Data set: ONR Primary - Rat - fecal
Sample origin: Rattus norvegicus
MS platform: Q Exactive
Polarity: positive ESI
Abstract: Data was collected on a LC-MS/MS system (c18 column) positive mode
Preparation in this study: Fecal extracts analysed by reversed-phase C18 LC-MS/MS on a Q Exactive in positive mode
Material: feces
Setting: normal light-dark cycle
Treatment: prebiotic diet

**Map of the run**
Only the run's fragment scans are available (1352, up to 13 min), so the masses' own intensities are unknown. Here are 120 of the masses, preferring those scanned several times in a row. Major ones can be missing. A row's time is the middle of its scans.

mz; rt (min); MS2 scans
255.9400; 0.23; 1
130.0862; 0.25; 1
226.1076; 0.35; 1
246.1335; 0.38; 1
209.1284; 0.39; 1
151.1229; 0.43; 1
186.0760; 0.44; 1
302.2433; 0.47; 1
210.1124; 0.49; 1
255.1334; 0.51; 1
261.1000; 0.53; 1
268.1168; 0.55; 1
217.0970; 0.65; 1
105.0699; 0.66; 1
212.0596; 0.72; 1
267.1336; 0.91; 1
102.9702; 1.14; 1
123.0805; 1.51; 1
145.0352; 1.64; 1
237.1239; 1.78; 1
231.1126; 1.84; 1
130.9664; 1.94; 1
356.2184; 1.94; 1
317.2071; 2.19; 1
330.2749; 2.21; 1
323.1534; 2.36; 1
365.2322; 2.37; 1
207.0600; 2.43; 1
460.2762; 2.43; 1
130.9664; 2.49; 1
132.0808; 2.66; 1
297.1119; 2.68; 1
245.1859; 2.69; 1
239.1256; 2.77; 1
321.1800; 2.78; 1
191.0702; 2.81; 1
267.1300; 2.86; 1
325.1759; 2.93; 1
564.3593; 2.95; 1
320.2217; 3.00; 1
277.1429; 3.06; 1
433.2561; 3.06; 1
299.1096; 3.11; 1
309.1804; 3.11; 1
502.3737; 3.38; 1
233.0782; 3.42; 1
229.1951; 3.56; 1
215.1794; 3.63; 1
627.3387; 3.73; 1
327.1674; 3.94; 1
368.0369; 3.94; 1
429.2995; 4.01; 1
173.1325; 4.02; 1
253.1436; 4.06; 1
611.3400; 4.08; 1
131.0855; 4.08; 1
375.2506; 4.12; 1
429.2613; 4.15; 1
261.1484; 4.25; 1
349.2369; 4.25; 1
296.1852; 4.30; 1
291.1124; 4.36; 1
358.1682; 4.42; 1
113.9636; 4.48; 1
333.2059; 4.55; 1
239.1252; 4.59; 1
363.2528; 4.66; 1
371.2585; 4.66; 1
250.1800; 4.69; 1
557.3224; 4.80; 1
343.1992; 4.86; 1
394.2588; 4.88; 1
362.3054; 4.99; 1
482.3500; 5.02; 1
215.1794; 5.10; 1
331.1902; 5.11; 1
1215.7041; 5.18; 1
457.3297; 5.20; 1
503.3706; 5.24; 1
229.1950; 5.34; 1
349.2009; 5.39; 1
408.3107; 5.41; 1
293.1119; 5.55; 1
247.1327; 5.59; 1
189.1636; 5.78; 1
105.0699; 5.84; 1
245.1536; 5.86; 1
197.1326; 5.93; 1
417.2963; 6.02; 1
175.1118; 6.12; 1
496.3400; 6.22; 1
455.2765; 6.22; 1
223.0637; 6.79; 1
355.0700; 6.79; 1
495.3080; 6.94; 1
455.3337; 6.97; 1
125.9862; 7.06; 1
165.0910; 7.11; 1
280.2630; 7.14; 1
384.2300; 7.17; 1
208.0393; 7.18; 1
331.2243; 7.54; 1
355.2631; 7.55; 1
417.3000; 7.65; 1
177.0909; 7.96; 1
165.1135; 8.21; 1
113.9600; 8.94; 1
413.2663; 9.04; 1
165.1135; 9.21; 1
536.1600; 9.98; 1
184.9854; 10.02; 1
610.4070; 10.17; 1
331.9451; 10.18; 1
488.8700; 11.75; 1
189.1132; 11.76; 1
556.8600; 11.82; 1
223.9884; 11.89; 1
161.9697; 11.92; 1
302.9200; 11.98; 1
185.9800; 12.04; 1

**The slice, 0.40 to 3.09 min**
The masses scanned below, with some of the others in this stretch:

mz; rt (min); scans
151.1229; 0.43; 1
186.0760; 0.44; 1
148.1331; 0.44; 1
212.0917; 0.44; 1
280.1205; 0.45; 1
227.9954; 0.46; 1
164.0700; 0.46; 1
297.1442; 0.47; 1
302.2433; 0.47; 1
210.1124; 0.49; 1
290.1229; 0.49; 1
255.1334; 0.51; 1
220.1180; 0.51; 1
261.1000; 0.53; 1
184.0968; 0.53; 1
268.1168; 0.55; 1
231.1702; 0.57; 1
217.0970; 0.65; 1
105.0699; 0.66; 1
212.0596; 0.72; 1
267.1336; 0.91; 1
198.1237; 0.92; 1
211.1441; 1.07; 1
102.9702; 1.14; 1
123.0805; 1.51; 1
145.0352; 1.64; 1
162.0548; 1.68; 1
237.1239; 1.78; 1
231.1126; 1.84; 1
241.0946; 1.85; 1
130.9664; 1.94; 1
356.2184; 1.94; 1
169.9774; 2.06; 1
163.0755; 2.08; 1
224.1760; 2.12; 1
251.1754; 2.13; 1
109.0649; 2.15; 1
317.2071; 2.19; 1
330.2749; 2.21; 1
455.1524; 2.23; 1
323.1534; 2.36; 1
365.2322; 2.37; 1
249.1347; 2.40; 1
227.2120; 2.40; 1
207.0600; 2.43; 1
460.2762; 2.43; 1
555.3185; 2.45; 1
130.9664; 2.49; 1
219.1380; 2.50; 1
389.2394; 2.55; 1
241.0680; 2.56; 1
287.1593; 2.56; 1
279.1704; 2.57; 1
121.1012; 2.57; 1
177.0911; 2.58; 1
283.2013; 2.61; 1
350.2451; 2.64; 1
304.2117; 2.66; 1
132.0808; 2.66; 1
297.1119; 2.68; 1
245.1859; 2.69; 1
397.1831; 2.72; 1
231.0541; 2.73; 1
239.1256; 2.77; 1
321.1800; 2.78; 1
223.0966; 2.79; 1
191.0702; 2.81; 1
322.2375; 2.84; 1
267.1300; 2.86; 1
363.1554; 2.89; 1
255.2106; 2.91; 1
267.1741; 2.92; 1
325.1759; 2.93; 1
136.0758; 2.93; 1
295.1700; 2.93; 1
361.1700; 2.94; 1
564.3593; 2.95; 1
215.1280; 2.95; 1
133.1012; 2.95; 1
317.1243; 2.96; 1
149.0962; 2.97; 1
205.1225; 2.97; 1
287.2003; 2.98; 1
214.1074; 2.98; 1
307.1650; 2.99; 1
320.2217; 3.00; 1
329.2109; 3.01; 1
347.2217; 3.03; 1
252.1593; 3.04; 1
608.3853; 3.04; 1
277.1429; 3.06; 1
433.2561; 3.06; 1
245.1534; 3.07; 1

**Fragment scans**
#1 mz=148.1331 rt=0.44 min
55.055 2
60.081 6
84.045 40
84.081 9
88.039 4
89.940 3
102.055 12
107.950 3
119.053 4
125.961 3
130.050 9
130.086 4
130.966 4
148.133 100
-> Tentative composition C7H18NO2+.

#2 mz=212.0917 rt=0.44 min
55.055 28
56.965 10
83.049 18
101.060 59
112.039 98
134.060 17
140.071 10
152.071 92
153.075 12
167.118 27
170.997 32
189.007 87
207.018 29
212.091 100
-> Tentative composition C10H14NO4+. Estimated probability 0.78.
Peaks:
  212.091 C10H14NO4+ precursor
  152.071 C8H10NO2+ (loss of C2H4O2)
  140.071 C7H10NO2+ (loss of C3H4O2)
  134.060 C8H8NO+ (loss of C2H6O3)
  112.039 C5H6NO2+
  101.060 C5H9O2+
  83.049 C5H7O+
  55.055 C4H7+

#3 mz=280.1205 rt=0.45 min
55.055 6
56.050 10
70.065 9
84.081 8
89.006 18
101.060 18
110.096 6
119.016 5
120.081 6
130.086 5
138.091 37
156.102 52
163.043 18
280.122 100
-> Tentative composition C11H22NO5S+. Another ion of the same compound would help confirm this. Estimated probability 0.50.
Peaks:
  280.122 C11H22NO5S+ precursor
  163.043 C6H11O3S+
  156.102 C8H14NO2+
  138.091 C8H12NO+
  130.086 C6H12NO2+
  120.081 C8H10N+
  119.016 C4H7O2S+
  110.096 C7H12N+
  101.060 C5H9O2+
  89.006 C3H5OS+
  84.081 C5H10N+
  70.065 C4H8N+
  56.050 C3H6N+
  55.055 C4H7+

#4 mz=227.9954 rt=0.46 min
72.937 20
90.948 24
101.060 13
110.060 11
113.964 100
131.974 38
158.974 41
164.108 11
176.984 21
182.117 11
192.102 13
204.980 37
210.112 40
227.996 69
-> Likely iron adduct ion: FeC7H10NO4+. Estimated probability 0.68.

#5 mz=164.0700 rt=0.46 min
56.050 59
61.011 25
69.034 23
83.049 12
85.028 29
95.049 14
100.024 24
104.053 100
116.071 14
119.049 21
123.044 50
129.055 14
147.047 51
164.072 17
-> Tentative composition C9H10NO2+. A better scan would help confirm this.

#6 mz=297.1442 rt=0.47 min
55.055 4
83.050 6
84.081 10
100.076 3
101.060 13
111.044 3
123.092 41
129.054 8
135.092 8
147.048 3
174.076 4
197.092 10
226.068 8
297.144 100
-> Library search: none. Ranked ion formulas (unconfirmed): C14H21N2O5+ 0.35. Losses from the precursor: C6H10O5 to 135.092. Small ions: 135.092 C8H11N2+, 123.092 C7H11N2+, 111.044 C6H7O2+, 101.060 C5H9O2+, 84.081 C5H10N+, 83.050 C5H7O+, 55.055 C4H7+. Commonly read as 84.081 (lysine or pipecolate immonium), though other structures fit.

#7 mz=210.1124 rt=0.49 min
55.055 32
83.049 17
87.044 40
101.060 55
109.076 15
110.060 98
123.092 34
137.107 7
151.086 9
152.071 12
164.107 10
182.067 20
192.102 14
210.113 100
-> Ion C11H16NO3+, likely [M+H]+ of C11H15NO3; structure open. Estimated probability 0.79.
Peaks:
  210.113 C11H16NO3+ precursor
  192.102 C11H14NO2+ (loss of H2O)
  164.107 C10H14NO+ (loss of CH2O2)
  152.071 C8H10NO2+ (loss of C3H6O)
  110.060 C6H8NO+
  101.060 C5H9O2+
  87.044 C4H7O2+
  83.049 C5H7O+
  55.055 C4H7+

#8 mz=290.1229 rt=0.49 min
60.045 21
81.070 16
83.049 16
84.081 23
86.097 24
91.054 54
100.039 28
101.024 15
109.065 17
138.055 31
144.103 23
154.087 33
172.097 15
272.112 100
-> Ion C12H20NO7+, likely [M+H]+ of C12H19NO7; structure open. Estimated probability 0.96.
Peaks:
  172.097 C8H14NO3+
  154.087 C8H12NO2+
  144.103 C7H14NO2+
  138.055 C7H8NO2+
  109.065 C7H9O+
  101.024 C4H5O3+
  100.039 C4H6NO2+
  91.054 C7H7+
  86.097 C5H12N+
  84.081 C5H10N+
  83.049 C5H7O+
  81.070 C6H9+
  60.045 C2H6NO+

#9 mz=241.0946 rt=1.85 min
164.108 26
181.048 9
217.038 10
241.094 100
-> Ion C12H14N2NaO2+, likely [M+Na]+ of C12H14N2O2; structure open. Estimated probability 0.77.
Peaks:
  241.094 C12H14N2NaO2+ precursor
  164.108 C10H14NO+ (loss of C2NNaO)

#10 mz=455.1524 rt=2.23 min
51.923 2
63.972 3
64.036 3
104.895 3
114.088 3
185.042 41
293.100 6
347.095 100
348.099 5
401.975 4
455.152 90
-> Ion C19H28NaO11+, likely [M+Na]+ of C19H28O11; structure open. Estimated probability 0.98.
Peaks:
  455.152 C19H28NaO11+ precursor
  347.095 C12H20NaO10+
  293.100 C13H18NaO6+
  185.042 C6H10NaO5+
Candidates for C19H28O11 [M+Na]+, with the chance of each:
  Cc1ccc(OC2OC(CO)C(O)C(O)C2OC2OC(CO)C(O)C(O)C2O)cc1 (in silico) 11%
  OCC1OC(OC2C(CO)OC(OCc3ccccc3)C(O)C2O)C(O)C(O)C1O 5%
  other 84%

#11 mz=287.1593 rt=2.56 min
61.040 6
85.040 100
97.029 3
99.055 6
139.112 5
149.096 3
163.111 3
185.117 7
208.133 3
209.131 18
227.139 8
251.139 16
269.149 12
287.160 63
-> Ion C13H23N2O5+, likely [M+H]+ of C13H22N2O5; structure open. Estimated probability 0.80.
Peaks:
  287.160 C13H23N2O5+ precursor
  269.149 C13H21N2O4+ (loss of H2O)
  251.139 C13H19N2O3+ (loss of 2 H2O)
  227.139 C11H19N2O3+ (loss of C2H4O2)
  185.117 C10H17O3+
  139.112 C9H15O+
  99.055 C4H7N2O+
  85.040 C3H5N2O+
Candidates for C13H22N2O5 [M+H]+, with the chance of each:
  O=C(O)CCCCCCCC(C(=O)O)C1CNC(=O)N1 (in silico) 13%
  other 87%

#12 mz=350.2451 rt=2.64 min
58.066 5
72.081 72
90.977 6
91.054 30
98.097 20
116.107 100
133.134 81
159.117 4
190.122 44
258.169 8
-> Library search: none. Ranked ion formulas (unconfirmed): C19H32N3O3+ 0.16. Small ions: 133.134 C6H17N2O+, 116.107 C6H14NO+, 98.097 C6H12N+, 91.054 C7H7+, 72.081 C4H10N+, 58.066 C3H8N+. Commonly read as 91.054 (benzyl or tropylium), though other structures fit.

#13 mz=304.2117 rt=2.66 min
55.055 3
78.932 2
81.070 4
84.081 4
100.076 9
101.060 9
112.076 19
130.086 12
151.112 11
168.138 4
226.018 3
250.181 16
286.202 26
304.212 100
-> Ion C15H30NO5+, likely [M+H]+ of C15H29NO5; structure open. Estimated probability 0.98.
Peaks:
  304.212 C15H30NO5+ precursor
  286.202 C15H28NO4+ (loss of H2O)
  250.181 C15H24NO2+ (loss of 3 H2O)
  168.138 C10H18NO+
  151.112 C10H15O+
  130.086 C6H12NO2+
  112.076 C6H10NO+
  101.060 C5H9O2+
  100.076 C5H10NO+
  84.081 C5H10N+
  81.070 C6H9+
  55.055 C4H7+

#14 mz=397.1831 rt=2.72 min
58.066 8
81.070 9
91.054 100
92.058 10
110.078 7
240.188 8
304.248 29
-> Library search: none. Formula: undetermined. Small ions: 91.054 C7H7+, 81.070 C6H9+, 58.066 C3H8N+. Commonly read as 91.054 (benzyl or tropylium), though other structures fit.

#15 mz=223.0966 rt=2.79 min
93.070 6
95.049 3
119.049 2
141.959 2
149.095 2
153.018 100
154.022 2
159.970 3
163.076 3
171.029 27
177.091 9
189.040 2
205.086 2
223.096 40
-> Ion C12H15O4+, likely [M+H]+ of C12H14O4; structure open. Estimated probability 0.72.
Peaks:
  223.096 C12H15O4+ precursor
  177.091 C11H13O2+ (loss of CH2O2)
  153.018 C7H5O4+ (loss of C5H10)
  93.070 C7H9+
Candidates for C12H14O4 [M+H]+, with the chance of each:
  7-methyl-2-propyl-2,3-dihydropyrano[4,3-b]pyran-4,5-dione, CCCC1CC(=O)c2c(cc(C)oc2=O)O1 22%
  4-hydroxy-6-methyl-3-[(E)-4-methylpent-2-enoyl]pyran-2-one, Cc1cc(O)c(C(=O)C=CC(C)C)c(=O)o1 19%
  5,7-dihydroxy-2-propyl-2,3-dihydrochromen-4-one, CCCC1CC(=O)c2c(O)cc(O)cc2O1 7%
  3-hex-2-enoyl-4-hydroxy-6-methylpyran-2-one, CCCC=CC(=O)c1c(O)cc(C)oc1=O 4%
  Cc1cc2c(c(=O)o1)C(=O)CC(C(C)C)O2 3%
  other 45%

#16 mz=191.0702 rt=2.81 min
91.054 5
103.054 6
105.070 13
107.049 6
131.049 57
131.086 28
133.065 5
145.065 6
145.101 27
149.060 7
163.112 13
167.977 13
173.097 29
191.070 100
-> Composition C11H11O3+; not identified further. Estimated probability 1.00.
Peaks:
  191.070 C11H11O3+ precursor
  149.060 C9H9O2+ (loss of C2H2O)
  145.065 C10H9O+ (loss of CH2O2)
  133.065 C9H9O+ (loss of C2H2O2)
  131.049 C9H7O+ (loss of C2H4O2)
  107.049 C7H7O+ (loss of C4H4O2)
  105.070 C8H9+ (loss of C3H2O3)
  103.054 C8H7+ (loss of C3H4O3)
  91.054 C7H7+
Candidates for C11H12O4 [M+H-H2O]+, with the chance of each:
  5-(3,4-Dihydroxybenzyl)-4,5-dihydrofuran-2(3H)-one, O=C1CCC(Cc2ccc(O)c(O)c2)O1 22%
  3-phenylpentanedioic acid, O=C(O)CC(CC(=O)O)c1ccccc1 5%
  other 73%

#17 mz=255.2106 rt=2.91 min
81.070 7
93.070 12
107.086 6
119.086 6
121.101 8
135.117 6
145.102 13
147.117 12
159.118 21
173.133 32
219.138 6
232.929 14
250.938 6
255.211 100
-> Composition C19H27+; not identified further. Estimated probability 1.00.
Peaks:
  255.211 C19H27+ precursor
  173.133 C13H17+ (loss of C6H10)
  147.117 C11H15+
  145.102 C11H13+
  135.117 C10H15+
  121.101 C9H13+
  119.086 C9H11+
  107.086 C8H11+
  93.070 C7H9+
  81.070 C6H9+
Candidates for C19H30O2 [M+H-2H2O]+, with the chance of each:
  CC12C=CCC1C1C(O)CC3CC(O)CCC3(C)C1CC2 7%
  CC12C=CC3C(CCC4CC(O)CCC43C)C1CCC2O 5%
  Cetadiol, CC12CCC3C(CC=C4CC(O)CCC43C)C1CC(O)C2 3%
  other 85%

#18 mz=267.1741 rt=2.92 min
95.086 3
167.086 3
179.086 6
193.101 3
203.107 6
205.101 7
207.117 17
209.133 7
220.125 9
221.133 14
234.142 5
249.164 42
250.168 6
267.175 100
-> Composition C19H23O+; not identified further. Estimated probability 0.99.
Peaks:
  267.175 C19H23O+ precursor
  249.164 C19H21+ (loss of H2O)
  221.133 C17H17+ (loss of C2H6O)
  220.125 C17H16+•
  209.133 C16H17+ (loss of C3H6O)
  207.117 C16H15+ (loss of C3H8O)
  205.101 C16H13+
  193.101 C15H13+ (loss of C4H10O)
  179.086 C14H11+ (loss of C5H12O)
  167.086 C13H11+
  95.086 C7H11+

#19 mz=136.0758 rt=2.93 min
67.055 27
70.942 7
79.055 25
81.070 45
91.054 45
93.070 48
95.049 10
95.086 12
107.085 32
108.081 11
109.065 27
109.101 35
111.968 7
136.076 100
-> Composition C8H10NO+; not identified further. Estimated probability 1.00.
Peaks:
  136.076 C8H10NO+ precursor
  109.065 C7H9O+ (loss of HCN)
  108.081 C7H10N+ (loss of CO)
  95.049 C6H7O+ (loss of C2H3N)
  93.070 C7H9+ (loss of HNCO)
  91.054 C7H7+ (loss of CH3NO)
  81.070 C6H9+ (loss of C2HNO)
  79.055 C6H7+ (loss of C2H3NO)
  67.055 C5H7+ (loss of C3H3NO)

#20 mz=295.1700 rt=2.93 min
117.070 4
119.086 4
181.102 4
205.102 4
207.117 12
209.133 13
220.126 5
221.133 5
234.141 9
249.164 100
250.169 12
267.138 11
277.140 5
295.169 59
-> Composition C20H23O2+; not identified further. Estimated probability 1.00.
Peaks:
  295.169 C20H23O2+ precursor
  267.138 C18H19O2+ (loss of C2H4)
  249.164 C19H21+ (loss of CH2O2)
  221.133 C17H17+ (loss of C3H6O2)
  209.133 C16H17+ (loss of C4H6O2)
  207.117 C16H15+ (loss of C4H8O2)
  119.086 C9H11+

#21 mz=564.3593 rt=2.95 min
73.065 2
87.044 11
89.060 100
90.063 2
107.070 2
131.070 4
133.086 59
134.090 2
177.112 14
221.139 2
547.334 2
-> Level 2: dodecaethylene glycol | C24H50O13 | [M+NH4]+ | O(CCOCCOCCOCCOCCO)CCOCCOCCOCCOCCOCCOCCO.
Peaks:
  547.334 C24H51O13+ (loss of NH3)
  221.139 C10H21O5+ (piece *CCOCCOCCOCCOCCO)
  177.112 C8H17O4+ (piece *CCOCCOCCOCCO)
  133.086 C6H13O3+ (piece *CCOCCOCCO)
  131.070 C6H11O3+
  89.060 C4H9O2+ (piece *CCOCCO)
  87.044 C4H7O2+
  73.065 C4H9O+

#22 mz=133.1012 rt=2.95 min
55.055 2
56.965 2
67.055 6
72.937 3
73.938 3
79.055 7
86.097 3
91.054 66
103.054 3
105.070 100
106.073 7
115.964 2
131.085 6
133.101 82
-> Composition C10H13+; not identified further. Estimated probability 1.00.
Peaks:
  133.101 C10H13+ precursor
  105.070 C8H9+ (loss of C2H4)
  91.054 C7H7+ (loss of C3H6)
  79.055 C6H7+ (loss of C4H6)
  67.055 C5H7+ (loss of C5H6)

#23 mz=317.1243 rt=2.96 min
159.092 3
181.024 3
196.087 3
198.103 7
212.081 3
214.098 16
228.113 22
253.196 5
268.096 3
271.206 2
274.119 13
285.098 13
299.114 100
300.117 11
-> Ion C15H17N4O4+, likely [M+H]+ of C15H16N4O4; structure open. Estimated probability 0.95. Likely class: Pteridines and derivatives.
Peaks:
  299.114 C15H15N4O3+ (loss of H2O)
  285.098 C14H13N4O3+ (loss of CH4O)
  274.119 C14H16N3O3+ (loss of HNCO)
  228.113 C13H14N3O+ (loss of C2H3NO3)
  214.098 C12H12N3O+
  198.103 C12H12N3+

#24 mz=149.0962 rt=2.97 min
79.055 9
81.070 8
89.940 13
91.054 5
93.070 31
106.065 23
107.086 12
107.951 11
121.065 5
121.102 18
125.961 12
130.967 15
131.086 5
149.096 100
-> Composition C10H13O+; not identified further. Estimated probability 1.00.
Peaks:
  149.096 C10H13O+ precursor
  131.086 C10H11+ (loss of H2O)
  121.102 C9H13+ (loss of CO)
  121.065 C8H9O+ (loss of C2H4)
  107.086 C8H11+ (loss of C2H2O)
  93.070 C7H9+ (loss of C3H4O)
  91.054 C7H7+ (loss of C3H6O)
  81.070 C6H9+ (loss of C4H4O)
  79.055 C6H7+ (loss of C4H6O)
Candidates for C10H14O2 [M+H-H2O]+, with the chance of each:
  Perillic acid, C=C(C)C1CC=C(C(=O)O)CC1 6%
  other 94%

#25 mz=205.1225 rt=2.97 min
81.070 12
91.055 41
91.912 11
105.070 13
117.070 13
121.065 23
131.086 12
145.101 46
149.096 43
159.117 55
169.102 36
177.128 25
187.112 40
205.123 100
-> Formula only (level 4): ion C13H17O2+; adduct uncertain.
Peaks:
  205.123 C13H17O2+ precursor
  187.112 C13H15O+ (loss of H2O)
  177.128 C12H17O+ (loss of CO)
  169.102 C13H13+ (loss of 2 H2O)
  159.117 C12H15+ (loss of CH2O2)
  149.096 C10H13O+ (loss of C3H4O)
  145.101 C11H13+ (loss of C2H4O2)
  131.086 C10H11+ (loss of C3H6O2)
  121.065 C8H9O+ (loss of C5H8O)
  117.070 C9H9+ (loss of C4H8O2)
  105.070 C8H9+
  91.055 C7H7+
  81.070 C6H9+

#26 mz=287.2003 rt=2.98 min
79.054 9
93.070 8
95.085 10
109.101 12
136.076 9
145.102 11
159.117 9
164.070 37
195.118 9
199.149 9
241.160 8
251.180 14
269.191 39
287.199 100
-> Composition C19H27O2+; not identified further. Estimated probability 0.96.
Peaks:
  287.199 C19H27O2+ precursor
  269.191 C19H25O+ (loss of H2O)
  251.180 C19H23+ (loss of 2 H2O)
  241.160 C17H21O+ (loss of C2H6O)
  199.149 C15H19+ (loss of C4H8O2)
  159.117 C12H15+
  145.102 C11H13+
  109.101 C8H13+
  95.085 C7H11+
  93.070 C7H9+
  79.054 C6H7+
Candidates for C19H26O2 [M+H]+, with the chance of each:
  CC12CCC=CC1=C(C=O)C1C2CCC2(C)C(O)CCC12 17%
  CC12CCC3C(CC=C4CC(O)=CCC43C)C1CCC2=O 17%
  other 66%

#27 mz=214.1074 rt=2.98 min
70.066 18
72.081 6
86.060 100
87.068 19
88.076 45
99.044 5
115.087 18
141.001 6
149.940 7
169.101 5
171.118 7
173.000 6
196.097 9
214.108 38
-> Composition C10H16NO4+; not identified further. Estimated probability 0.93.
Peaks:
  214.108 C10H16NO4+ precursor
  196.097 C10H14NO3+ (loss of H2O)
  99.044 C5H7O2+
  88.076 C4H10NO+
  86.060 C4H8NO+
  72.081 C4H10N+
  70.066 C4H8N+

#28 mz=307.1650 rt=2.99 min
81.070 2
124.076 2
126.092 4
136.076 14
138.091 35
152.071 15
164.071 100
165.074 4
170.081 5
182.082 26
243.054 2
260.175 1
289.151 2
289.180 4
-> Composition C16H23N2O4+; not identified further. Estimated probability 0.99.
Peaks:
  182.082 C9H12NO3+
  170.081 C8H12NO3+
  164.071 C9H10NO2+
  152.071 C8H10NO2+
  138.091 C8H12NO+
  136.076 C8H10NO+
  126.092 C7H12NO+

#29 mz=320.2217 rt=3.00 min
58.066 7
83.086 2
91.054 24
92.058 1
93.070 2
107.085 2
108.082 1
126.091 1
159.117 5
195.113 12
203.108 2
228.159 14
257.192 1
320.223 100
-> Composition C19H30NO3+; not identified further. Estimated probability 0.99.
Peaks:
  320.223 C19H30NO3+ precursor
  228.159 C12H22NO3+ (loss of C7H8)
  203.108 C13H15O2+
  159.117 C12H15+
  126.091 C7H12NO+
  108.082 C7H10N+
  107.085 C8H11+
  93.070 C7H9+
  91.054 C7H7+
  83.086 C6H11+
  58.066 C3H8N+

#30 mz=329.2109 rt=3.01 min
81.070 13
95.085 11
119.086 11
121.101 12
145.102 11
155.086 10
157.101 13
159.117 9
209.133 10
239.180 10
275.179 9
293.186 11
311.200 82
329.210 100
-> Composition C21H29O3+; not identified further. Estimated probability 0.99.
Peaks:
  329.210 C21H29O3+ precursor
  311.200 C21H27O2+ (loss of H2O)
  275.179 C21H23+ (loss of 3 H2O)
  239.180 C18H23+ (loss of C3H6O3)
  209.133 C16H17+
  159.117 C12H15+
  157.101 C12H13+
  155.086 C12H11+
  145.102 C11H13+
  121.101 C9H13+
  119.086 C9H11+
  95.085 C7H11+
  81.070 C6H9+

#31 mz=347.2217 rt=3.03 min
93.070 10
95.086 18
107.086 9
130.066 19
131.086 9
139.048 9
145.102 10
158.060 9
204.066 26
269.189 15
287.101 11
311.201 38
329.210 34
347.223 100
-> Composition C21H31O4+; not identified further. Estimated probability 1.00.
Peaks:
  347.223 C21H31O4+ precursor
  311.201 C21H27O2+ (loss of 2 H2O)
  269.189 C19H25O+ (loss of C2H6O3)
  145.102 C11H13+
  131.086 C10H11+
  107.086 C8H11+
  95.086 C7H11+
  93.070 C7H9+
Candidates, with the chance of each:
  Tetrahydrocortisone, CC12CCC(O)CC1CCC1C2C(=O)CC2(C)C1CCC2(O)C(=O)CO as [M+H-H2O]+ 10%
  CC(=O)C1CCC2C3=CC(=O)C4CC(O)C(O)CC4(C)C3CCC12C as [M+H]+ 5%
  Corticosterone, CC12CCC(=O)C=C1CCC1C2C(O)CC2(C)C(C(=O)CO)CCC12 as [M+H]+ 4%
  other 81%

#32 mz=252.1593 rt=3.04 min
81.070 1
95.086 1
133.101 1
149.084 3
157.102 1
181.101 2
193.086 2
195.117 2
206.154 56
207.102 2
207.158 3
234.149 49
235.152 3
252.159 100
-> Ion C14H22NO3+, likely [M+H]+ of C14H21NO3; structure open. Estimated probability 0.92.
Peaks:
  252.159 C14H22NO3+ precursor
  234.149 C14H20NO2+ (loss of H2O)
  207.102 C12H15O3+ (loss of C2H7N)
  206.154 C13H20NO+ (loss of CH2O2)
Candidates for C14H21NO3 [M+H]+, with the chance of each:
  CC(C)CC(NCCc1ccc(O)cc1)C(=O)O 10%
  8-(5-hydroxy-6-methyl-2-pyridinyl)octanoic acid, Cc1nc(CCCCCCCC(=O)O)ccc1O 6%
  2-[(2-hydroxy-2-phenylethyl)amino]-4-methylpentanoic acid, CC(C)CC(NCC(O)c1ccccc1)C(=O)O 5%
  other 79%

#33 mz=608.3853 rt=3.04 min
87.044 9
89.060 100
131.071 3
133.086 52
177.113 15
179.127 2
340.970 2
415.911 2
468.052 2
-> Best structure, with high confidence: HO-PEG13-OH, OCCOCCOCCOCCOCCOCCOCCOCCOCCOCCOCCOCCOCCO (C26H54O14, [M+NH4]+). Estimated probability 0.97.
Peaks:
  177.113 C8H17O4+ (piece *CCOCCOCCOCCO)
  133.086 C6H13O3+ (piece *CCOCCOCCO)
  89.060 C4H9O2+ (piece *CCOCCO)
  87.044 C4H7O2+
Candidates for C26H54O14 [M+NH4]+, with the chance of each:
  HO-PEG13-OH, OCCOCCOCCOCCOCCOCCOCCOCCOCCOCCOCCOCCOCCO 97%
  other 3%

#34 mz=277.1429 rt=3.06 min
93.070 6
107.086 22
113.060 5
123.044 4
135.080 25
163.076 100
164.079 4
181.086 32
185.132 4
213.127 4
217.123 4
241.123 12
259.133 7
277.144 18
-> Composition C16H21O4+; not identified further. Estimated probability 1.00.
Peaks:
  277.144 C16H21O4+ precursor
  259.133 C16H19O3+ (loss of H2O)
  241.123 C16H17O2+ (loss of 2 H2O)
  185.132 C14H17+ (loss of C2H4O4)
  181.086 C10H13O3+ (loss of C6H8O)
  163.076 C10H11O2+
  135.080 C9H11O+
  113.060 C6H9O2+
  107.086 C8H11+
  93.070 C7H9+

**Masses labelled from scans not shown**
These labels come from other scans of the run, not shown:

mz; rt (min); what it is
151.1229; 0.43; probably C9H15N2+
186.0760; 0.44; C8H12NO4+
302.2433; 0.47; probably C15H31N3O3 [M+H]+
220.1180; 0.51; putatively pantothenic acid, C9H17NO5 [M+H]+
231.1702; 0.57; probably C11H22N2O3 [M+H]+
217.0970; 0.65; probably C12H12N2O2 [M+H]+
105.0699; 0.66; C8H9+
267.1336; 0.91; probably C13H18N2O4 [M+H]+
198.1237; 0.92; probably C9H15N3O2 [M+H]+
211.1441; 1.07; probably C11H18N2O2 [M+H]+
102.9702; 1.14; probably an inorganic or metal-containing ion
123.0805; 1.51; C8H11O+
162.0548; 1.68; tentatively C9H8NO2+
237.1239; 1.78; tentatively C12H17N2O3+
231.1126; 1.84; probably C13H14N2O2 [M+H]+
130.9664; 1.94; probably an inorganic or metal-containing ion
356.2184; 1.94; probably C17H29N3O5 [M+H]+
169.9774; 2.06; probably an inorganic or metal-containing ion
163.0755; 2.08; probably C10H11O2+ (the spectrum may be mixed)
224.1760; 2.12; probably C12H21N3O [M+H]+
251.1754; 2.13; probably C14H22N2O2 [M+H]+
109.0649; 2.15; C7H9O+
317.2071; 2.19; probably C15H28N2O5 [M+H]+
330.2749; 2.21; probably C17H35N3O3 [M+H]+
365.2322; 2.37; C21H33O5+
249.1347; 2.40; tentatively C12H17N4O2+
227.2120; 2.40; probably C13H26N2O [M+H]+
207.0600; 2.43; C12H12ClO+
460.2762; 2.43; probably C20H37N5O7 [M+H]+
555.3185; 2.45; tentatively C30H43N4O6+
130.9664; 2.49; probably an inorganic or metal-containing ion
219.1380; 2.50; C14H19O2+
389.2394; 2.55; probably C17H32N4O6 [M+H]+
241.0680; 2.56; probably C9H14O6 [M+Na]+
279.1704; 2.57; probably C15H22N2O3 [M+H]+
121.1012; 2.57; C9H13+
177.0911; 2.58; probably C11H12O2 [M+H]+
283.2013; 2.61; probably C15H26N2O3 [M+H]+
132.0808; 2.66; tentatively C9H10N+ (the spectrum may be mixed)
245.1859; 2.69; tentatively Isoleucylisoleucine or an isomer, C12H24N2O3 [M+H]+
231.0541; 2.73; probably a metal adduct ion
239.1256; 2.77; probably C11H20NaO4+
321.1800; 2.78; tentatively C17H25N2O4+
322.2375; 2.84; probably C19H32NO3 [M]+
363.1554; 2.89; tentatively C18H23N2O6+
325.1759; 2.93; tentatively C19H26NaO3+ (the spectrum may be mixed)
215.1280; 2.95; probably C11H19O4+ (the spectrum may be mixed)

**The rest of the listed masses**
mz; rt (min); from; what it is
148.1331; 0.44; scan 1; tentatively C7H18NO2+
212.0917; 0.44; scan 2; tentatively C10H14NO4+
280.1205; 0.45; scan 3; tentatively C11H22NO5S+
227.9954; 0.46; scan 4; probably an iron adduct ion
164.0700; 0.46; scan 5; tentatively C9H10NO2+
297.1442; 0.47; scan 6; unassigned
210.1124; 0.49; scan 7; probably C11H15NO3 [M+H]+
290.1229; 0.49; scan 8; probably C12H19NO7 [M+H]+
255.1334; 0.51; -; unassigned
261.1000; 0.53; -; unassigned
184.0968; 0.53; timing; probably [M+H-2H2O]+ of the molecule that gives 220.1180 (putatively pantothenic acid)
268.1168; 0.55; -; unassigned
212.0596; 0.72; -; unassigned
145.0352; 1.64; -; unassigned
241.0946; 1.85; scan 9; probably C12H14N2O2 [M+Na]+
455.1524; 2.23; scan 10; probably C19H28O11 [M+Na]+
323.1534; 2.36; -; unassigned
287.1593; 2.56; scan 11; probably C13H22N2O5 [M+H]+
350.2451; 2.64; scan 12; unassigned
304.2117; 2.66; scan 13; probably C15H29NO5 [M+H]+
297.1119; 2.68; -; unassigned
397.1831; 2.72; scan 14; unassigned
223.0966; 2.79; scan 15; probably C12H14O4 [M+H]+
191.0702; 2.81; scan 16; C11H11O3+
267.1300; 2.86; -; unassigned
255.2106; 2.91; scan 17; C19H27+
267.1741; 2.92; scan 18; C19H23O+
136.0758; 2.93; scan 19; C8H10NO+
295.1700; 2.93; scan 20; C20H23O2+
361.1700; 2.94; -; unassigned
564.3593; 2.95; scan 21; putatively dodecaethylene glycol, C24H50O13 [M+NH4]+, usually a lab contaminant
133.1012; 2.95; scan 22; C10H13+
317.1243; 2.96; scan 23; probably C15H16N4O4 [M+H]+
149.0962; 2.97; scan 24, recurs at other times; C10H13O+ (perhaps background, or a peak's tail)
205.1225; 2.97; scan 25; C13H17O2+
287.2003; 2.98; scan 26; C19H27O2+
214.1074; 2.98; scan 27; C10H16NO4+
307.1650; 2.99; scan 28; C16H23N2O4+
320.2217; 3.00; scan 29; C19H30NO3+
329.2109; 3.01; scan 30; C21H29O3+
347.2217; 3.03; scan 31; C21H31O4+
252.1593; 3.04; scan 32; probably C14H21NO3 [M+H]+
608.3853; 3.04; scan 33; HO-PEG13-OH, C26H54O14 [M+NH4]+, usually a lab contaminant
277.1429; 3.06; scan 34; C16H21O4+
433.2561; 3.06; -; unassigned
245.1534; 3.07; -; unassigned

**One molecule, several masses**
- At 0.51 min, 2 masses probably come from one molecule, putatively pantothenic acid (C9H17NO5): 220.1180 [M+H]+ and 184.0968 [M+H-2H2O]+.